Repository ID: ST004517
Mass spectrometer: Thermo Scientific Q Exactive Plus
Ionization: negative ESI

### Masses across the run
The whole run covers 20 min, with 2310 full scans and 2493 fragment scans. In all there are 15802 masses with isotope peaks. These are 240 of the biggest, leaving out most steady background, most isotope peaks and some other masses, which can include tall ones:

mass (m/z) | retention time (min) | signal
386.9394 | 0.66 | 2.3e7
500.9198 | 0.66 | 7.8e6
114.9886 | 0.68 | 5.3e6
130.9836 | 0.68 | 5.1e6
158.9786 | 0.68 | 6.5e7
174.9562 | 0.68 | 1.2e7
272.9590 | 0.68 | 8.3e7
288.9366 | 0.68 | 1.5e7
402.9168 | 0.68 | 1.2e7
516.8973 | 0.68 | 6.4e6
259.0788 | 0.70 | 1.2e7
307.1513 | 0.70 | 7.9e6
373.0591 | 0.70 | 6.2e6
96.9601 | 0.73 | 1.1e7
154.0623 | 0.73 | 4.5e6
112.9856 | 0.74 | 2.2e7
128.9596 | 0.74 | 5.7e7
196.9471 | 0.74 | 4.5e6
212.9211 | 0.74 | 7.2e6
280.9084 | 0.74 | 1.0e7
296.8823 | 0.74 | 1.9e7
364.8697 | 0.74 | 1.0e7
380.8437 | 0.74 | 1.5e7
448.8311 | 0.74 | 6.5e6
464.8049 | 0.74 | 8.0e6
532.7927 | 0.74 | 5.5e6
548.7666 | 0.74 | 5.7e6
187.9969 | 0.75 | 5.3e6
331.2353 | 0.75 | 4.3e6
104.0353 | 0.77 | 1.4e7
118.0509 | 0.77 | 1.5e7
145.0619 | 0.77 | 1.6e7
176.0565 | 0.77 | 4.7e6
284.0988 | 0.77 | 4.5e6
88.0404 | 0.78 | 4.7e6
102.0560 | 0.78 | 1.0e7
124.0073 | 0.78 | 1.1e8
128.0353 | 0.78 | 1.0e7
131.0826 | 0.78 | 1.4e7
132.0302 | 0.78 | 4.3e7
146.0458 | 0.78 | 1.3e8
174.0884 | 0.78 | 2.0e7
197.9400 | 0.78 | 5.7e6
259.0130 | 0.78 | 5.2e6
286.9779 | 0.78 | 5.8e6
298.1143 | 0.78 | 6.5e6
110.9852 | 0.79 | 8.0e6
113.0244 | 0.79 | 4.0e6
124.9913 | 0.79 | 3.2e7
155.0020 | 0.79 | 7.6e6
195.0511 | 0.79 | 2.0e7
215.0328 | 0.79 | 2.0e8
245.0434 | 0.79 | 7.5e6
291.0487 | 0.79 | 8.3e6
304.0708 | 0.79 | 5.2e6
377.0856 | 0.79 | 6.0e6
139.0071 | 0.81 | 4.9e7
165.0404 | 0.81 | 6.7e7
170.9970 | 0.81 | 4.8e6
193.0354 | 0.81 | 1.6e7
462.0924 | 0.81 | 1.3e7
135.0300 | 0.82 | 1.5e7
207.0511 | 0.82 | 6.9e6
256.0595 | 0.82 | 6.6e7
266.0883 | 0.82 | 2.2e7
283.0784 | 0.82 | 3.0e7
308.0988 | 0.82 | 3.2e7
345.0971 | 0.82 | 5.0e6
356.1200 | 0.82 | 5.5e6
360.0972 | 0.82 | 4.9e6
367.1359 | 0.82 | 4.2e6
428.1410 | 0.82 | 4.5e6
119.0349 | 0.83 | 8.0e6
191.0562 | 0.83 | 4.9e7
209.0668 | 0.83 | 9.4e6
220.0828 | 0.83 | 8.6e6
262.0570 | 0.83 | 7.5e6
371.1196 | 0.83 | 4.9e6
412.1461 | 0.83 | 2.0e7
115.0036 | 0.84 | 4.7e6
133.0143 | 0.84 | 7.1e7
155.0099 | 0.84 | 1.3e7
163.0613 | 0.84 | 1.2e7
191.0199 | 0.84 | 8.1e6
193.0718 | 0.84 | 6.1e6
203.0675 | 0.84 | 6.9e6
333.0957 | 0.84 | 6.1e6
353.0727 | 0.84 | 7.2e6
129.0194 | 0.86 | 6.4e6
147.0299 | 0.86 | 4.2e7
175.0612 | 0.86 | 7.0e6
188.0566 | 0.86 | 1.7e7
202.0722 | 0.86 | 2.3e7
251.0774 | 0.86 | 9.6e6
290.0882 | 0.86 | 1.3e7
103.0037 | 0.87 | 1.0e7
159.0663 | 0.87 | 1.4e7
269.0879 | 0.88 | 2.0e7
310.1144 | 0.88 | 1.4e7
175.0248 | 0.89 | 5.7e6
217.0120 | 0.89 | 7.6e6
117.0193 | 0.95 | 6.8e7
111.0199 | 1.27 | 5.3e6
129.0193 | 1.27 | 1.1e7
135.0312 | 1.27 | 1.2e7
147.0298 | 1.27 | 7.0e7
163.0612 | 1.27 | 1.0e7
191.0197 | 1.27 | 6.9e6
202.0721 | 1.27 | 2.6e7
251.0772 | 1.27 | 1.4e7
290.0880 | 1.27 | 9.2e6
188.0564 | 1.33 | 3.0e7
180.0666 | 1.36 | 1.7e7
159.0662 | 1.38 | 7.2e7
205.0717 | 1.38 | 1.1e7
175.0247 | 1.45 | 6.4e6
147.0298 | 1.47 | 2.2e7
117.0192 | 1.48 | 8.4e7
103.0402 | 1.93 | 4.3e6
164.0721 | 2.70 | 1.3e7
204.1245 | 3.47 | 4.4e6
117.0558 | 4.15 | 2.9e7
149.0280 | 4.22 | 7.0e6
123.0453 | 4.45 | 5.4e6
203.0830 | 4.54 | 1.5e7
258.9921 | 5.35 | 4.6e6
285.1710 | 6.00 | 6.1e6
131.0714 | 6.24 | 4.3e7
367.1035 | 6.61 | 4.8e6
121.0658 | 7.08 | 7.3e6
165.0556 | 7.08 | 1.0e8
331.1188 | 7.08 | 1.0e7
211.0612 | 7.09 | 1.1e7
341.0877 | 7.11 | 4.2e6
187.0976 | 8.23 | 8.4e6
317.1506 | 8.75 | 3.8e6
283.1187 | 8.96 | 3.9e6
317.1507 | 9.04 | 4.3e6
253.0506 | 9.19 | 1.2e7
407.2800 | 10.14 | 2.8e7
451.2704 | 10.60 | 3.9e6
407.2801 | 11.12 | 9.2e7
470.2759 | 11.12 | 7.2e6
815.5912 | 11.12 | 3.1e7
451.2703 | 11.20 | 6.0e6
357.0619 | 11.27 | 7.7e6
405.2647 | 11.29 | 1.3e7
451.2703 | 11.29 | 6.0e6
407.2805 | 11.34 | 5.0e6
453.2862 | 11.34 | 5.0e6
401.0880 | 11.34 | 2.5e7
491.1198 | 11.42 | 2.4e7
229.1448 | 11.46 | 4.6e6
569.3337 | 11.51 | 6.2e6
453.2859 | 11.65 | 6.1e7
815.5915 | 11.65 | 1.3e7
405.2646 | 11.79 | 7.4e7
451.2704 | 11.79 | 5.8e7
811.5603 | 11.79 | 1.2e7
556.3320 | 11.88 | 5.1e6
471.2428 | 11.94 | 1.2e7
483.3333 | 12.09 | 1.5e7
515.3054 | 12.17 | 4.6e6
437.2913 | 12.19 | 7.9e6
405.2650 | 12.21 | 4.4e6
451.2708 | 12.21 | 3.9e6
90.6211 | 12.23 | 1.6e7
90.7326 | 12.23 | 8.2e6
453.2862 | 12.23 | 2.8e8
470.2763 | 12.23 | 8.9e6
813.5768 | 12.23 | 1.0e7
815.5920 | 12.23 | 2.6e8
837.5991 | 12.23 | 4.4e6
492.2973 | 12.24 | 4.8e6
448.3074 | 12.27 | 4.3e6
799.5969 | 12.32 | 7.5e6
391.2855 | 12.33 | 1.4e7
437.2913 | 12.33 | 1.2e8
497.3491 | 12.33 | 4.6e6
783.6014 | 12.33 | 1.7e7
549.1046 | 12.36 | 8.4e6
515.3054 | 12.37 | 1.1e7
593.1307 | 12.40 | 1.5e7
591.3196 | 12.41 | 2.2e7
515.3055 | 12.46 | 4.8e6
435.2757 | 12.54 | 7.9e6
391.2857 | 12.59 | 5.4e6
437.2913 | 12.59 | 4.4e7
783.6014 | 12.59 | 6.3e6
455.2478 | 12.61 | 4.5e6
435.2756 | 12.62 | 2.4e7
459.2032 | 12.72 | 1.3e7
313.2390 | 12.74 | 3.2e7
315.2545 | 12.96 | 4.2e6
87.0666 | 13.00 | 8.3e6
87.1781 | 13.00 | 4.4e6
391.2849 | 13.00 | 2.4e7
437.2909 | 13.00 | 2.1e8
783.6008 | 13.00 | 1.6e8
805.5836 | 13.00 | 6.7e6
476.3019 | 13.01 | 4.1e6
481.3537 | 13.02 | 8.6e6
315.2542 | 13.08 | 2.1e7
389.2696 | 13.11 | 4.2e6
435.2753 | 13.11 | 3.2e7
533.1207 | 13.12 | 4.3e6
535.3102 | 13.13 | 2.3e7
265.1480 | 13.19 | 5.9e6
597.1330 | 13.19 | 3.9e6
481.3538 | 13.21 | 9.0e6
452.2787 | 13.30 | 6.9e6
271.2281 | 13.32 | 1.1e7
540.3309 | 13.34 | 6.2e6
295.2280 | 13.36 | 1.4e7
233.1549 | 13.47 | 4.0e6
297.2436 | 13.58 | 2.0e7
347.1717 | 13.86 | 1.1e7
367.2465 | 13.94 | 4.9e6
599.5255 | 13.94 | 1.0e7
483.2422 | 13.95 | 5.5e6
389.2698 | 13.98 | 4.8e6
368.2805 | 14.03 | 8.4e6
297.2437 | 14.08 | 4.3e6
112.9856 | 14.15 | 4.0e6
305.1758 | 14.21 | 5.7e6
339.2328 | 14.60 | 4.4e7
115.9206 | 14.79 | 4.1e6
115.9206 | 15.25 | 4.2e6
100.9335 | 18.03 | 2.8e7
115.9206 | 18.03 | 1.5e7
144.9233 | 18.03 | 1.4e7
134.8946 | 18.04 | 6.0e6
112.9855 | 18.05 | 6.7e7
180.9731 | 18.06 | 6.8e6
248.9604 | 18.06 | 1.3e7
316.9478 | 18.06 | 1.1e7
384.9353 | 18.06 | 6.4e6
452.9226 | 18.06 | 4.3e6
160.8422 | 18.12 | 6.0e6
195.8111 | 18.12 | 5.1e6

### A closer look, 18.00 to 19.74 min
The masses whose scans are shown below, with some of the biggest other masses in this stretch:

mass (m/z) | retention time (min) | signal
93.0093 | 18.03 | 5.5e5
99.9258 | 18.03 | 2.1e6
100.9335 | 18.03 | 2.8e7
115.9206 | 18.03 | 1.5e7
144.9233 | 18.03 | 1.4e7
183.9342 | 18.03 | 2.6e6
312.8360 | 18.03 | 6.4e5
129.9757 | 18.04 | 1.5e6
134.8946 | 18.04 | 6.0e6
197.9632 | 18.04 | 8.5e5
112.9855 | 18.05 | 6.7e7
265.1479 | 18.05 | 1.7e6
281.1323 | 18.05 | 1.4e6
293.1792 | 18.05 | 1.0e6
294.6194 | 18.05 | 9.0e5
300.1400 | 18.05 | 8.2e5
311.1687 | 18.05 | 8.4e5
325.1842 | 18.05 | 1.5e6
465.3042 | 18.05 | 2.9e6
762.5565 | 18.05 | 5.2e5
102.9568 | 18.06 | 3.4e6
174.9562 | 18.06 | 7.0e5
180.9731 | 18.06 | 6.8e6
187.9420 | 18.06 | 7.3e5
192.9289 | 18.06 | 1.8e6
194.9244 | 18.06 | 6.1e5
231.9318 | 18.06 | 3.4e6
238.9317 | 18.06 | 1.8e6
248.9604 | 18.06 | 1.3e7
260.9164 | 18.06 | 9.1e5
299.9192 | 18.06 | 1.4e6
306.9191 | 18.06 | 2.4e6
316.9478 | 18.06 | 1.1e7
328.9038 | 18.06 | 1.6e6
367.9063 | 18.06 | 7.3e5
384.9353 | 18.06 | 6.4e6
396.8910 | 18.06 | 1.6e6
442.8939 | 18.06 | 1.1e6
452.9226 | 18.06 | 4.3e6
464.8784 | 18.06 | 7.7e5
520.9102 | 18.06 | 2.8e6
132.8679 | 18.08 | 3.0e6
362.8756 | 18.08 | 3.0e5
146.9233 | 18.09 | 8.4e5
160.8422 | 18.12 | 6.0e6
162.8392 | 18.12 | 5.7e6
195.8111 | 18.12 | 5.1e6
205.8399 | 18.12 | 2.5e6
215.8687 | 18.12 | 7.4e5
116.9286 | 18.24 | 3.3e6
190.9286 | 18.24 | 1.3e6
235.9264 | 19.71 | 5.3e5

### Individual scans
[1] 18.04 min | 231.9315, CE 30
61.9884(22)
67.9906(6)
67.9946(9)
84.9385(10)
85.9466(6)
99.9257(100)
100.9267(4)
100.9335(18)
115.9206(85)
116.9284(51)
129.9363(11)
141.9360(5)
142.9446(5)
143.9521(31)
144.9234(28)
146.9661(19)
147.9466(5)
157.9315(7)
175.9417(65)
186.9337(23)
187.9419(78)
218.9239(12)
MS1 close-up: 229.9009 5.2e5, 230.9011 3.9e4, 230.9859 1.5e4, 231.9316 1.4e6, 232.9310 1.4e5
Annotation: Reads as inorganic or metal-containing ion. Confidence 0.80.

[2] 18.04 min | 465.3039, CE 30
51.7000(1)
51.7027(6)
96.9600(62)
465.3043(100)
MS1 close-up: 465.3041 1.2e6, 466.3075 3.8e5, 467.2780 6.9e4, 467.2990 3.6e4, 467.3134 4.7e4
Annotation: Likely cholesterol sulfate, CC(C)CCCC(C)C1CCC2C3CC=C4CC(OS(=O)(=O)O)CCC4(C)C3CCC12C or a close isomer (C27H46O4S, [M-H]-). Confidence 0.79. Likely class: Steroids and steroid derivatives. A better scan would help confirm this.
Peak assignments: 96.9600 HO4S-; 465.3043 C27H45O4S- (precursor)
Structure candidates for C27H46O4S [M-H]-, most likely first: 0.46 cholesterol sulfate, CC(C)CCCC(C)C1CCC2C3CC=C4CC(OS(=O)(=O)O)CCC4(C)C3CCC12C; 0.54 none of these

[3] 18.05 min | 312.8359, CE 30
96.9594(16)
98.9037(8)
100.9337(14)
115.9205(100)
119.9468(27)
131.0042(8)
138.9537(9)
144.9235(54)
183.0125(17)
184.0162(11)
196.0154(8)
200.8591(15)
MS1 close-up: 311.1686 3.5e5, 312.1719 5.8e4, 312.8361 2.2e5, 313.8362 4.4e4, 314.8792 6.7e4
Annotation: Reads as inorganic or metal-containing ion. Confidence 0.80.

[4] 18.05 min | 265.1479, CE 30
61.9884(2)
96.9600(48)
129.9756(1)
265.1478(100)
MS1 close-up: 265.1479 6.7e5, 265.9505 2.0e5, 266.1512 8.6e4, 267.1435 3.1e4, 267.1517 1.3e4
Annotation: Likely Dodecyl sulfate, CCCCCCCCCCCCOS(=O)(=O)O or a close isomer (C12H26O4S, [M-H]-). Confidence 0.90.
Peak assignments: 96.9600 HO4S-; 265.1478 C12H25O4S- (precursor)

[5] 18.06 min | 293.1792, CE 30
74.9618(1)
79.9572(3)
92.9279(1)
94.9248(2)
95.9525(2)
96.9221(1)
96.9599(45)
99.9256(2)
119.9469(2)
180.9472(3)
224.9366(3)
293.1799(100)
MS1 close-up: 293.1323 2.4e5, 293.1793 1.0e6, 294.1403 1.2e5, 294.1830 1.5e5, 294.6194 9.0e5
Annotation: Tentatively Myristyl sulfate, CCCCCCCCCCCCCCOS(=O)(=O)O or a related isomer (C14H30O4S, [M-H]-). A better scan would help confirm this. Confidence 0.65.
Peak assignments: 96.9599 HO4S-; 293.1799 C14H29O4S- (precursor)

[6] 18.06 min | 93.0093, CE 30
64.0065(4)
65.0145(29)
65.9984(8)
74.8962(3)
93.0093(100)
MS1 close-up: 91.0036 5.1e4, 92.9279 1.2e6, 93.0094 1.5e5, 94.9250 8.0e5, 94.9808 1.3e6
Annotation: [M-H]- of C4H2N2O; best candidate, uncertain: 2-(hydroxymethylidene)propanedinitrile, N#CC(C#N)=CO. Confidence 0.51. The spectrum may be mixed.
Peak assignments: 64.0065 C3N2-•; 65.0145 C3HN2- loss of CO; 65.9984 C3NO- loss of HCN; 93.0093 C4HN2O- (precursor)
Structure candidates for C4H2N2O [M-H]-, most likely first: 0.51 2-(hydroxymethylidene)propanedinitrile, N#CC(C#N)=CO; 0.49 none of these

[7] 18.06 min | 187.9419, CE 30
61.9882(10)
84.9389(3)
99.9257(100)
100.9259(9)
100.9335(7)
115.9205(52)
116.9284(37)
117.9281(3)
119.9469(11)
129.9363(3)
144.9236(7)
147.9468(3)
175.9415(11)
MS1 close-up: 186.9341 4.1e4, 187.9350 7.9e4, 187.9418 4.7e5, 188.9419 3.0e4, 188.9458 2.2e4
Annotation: Reads as inorganic or metal-containing ion. Confidence 0.80.

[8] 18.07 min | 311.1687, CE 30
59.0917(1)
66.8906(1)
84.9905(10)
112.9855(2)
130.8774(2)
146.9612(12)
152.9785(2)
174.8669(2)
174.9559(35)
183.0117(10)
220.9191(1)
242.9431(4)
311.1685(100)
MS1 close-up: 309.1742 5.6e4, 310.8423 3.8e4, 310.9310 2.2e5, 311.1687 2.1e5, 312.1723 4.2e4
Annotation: The ion is C17H27O3S-. A better scan would help confirm this. The spectrum may be mixed.

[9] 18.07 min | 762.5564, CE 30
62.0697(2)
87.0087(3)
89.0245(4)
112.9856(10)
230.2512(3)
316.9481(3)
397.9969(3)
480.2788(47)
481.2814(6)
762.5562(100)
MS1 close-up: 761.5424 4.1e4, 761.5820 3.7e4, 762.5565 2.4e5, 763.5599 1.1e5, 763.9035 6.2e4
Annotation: Formula: undetermined. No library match.

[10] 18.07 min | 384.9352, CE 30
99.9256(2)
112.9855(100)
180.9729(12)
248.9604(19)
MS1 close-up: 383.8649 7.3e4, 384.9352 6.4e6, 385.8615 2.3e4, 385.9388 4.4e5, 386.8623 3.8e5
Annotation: Reads as salt cluster ion (C6O6F9Na2-). Confidence 0.96.

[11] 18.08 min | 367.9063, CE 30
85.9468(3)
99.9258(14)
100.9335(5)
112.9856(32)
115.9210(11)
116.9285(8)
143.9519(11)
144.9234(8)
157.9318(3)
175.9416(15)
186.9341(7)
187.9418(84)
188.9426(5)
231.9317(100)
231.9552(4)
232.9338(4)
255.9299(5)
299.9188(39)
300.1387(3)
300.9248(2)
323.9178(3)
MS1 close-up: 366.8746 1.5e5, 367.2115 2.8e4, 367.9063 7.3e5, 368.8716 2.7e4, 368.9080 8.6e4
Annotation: Reads as inorganic or metal-containing ion. Confidence 0.80.

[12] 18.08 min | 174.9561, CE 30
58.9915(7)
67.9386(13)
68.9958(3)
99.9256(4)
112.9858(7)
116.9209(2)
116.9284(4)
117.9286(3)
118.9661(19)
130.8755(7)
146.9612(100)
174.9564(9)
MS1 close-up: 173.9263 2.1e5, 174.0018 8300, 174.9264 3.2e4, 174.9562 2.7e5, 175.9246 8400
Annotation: Reads as inorganic or metal-containing ion. Confidence 0.80.

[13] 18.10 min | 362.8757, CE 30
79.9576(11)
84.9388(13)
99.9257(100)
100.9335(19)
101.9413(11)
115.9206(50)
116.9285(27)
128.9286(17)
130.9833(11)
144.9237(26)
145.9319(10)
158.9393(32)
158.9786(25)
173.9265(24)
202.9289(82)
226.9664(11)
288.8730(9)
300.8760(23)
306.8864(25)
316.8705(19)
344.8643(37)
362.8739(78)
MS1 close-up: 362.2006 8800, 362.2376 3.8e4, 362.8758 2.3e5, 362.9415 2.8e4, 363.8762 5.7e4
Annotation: Reads as inorganic or metal-containing ion. Confidence 0.80.

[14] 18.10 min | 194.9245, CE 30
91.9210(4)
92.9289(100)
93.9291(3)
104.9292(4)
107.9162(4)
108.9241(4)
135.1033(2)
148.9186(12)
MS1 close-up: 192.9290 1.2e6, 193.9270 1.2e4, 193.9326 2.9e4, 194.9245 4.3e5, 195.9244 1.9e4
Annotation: Reads as inorganic or metal-containing ion. Confidence 0.80.

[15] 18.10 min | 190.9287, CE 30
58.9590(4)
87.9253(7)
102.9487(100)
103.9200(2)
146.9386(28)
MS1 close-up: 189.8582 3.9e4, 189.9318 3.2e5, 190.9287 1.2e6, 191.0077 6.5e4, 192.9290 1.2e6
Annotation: Reads as inorganic or metal-containing ion. Confidence 0.80.

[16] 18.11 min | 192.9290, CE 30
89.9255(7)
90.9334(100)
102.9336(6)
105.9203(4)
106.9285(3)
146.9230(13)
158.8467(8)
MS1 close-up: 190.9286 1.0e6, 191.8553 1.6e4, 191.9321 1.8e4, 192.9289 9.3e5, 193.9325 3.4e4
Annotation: Reads as inorganic or metal-containing ion. Confidence 0.80.

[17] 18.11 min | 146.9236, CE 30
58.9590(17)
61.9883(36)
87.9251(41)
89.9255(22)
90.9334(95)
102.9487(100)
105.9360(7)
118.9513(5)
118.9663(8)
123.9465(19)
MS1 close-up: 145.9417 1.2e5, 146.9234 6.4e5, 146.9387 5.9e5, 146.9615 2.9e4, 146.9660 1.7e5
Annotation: Reads as inorganic or metal-containing ion. Confidence 0.80. The spectrum may be mixed.

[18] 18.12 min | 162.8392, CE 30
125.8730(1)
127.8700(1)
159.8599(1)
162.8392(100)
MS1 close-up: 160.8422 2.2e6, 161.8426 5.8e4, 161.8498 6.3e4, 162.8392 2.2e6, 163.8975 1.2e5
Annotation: Reads as inorganic or metal-containing ion. A better scan would help confirm this. Confidence 0.78.

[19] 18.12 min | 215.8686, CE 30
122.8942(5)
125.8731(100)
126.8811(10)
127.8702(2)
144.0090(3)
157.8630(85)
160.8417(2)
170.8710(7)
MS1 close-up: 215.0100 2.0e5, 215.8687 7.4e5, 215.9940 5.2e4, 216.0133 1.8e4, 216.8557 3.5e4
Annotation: Reads as inorganic or metal-containing ion. Confidence 0.80.

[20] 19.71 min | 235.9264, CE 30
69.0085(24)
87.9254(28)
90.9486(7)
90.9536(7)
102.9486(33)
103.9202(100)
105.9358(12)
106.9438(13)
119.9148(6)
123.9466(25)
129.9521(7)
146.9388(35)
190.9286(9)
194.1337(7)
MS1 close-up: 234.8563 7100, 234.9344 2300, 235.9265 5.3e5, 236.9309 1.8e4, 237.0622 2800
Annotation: Reads as inorganic or metal-containing ion. Confidence 0.80.

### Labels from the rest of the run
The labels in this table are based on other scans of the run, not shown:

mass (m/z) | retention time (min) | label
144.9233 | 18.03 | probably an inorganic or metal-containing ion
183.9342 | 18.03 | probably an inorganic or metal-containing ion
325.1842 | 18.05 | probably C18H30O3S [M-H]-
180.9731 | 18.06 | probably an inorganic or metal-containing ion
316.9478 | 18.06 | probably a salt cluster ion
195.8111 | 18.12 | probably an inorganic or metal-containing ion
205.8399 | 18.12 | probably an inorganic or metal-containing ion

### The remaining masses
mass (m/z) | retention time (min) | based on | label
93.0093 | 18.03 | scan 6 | tentatively 2-(hydroxymethylidene)propanedinitrile, C4H2N2O [M-H]- (the spectrum may be mixed)
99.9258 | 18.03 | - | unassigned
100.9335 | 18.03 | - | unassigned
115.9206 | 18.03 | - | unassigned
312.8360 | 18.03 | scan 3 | probably an inorganic or metal-containing ion
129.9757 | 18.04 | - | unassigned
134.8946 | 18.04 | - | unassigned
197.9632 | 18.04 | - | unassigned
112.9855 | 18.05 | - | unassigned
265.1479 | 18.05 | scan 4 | likely Dodecyl sulfate or an isomer, C12H26O4S [M-H]-, usually a lab contaminant
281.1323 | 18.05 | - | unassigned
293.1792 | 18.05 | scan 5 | tentatively Myristyl sulfate or an isomer, C14H30O4S [M-H]-, usually a lab contaminant
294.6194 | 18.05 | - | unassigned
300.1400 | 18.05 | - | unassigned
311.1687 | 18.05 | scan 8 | probably C17H27O3S- (the spectrum may be mixed)
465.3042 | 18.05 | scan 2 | likely cholesterol sulfate or an isomer, C27H46O4S [M-H]-
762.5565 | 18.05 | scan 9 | unassigned
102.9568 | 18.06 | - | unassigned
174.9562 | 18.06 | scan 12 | probably an inorganic or metal-containing ion
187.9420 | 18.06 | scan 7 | probably an inorganic or metal-containing ion
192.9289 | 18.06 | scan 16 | probably an inorganic or metal-containing ion
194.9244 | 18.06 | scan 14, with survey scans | probably an isotope peak of 192.9289
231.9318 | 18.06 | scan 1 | probably an inorganic or metal-containing ion
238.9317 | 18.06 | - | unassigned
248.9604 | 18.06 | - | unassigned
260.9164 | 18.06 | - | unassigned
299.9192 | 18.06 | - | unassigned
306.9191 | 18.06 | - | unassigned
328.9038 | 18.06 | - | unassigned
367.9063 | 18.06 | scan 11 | probably an inorganic or metal-containing ion
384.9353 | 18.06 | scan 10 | probably a salt cluster ion
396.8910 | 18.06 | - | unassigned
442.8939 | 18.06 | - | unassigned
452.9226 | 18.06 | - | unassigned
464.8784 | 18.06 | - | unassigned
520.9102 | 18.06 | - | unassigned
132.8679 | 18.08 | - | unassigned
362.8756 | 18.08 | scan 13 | probably an inorganic or metal-containing ion
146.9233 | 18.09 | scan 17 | probably an inorganic or metal-containing ion
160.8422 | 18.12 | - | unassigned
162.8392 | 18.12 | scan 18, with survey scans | probably an isotope peak of 160.8422
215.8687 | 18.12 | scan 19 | probably an inorganic or metal-containing ion
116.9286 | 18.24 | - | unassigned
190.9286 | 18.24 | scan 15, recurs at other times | probably an inorganic or metal-containing ion (perhaps background, or a peak's tail)
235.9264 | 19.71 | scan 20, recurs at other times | probably an inorganic or metal-containing ion (perhaps background, or a peak's tail)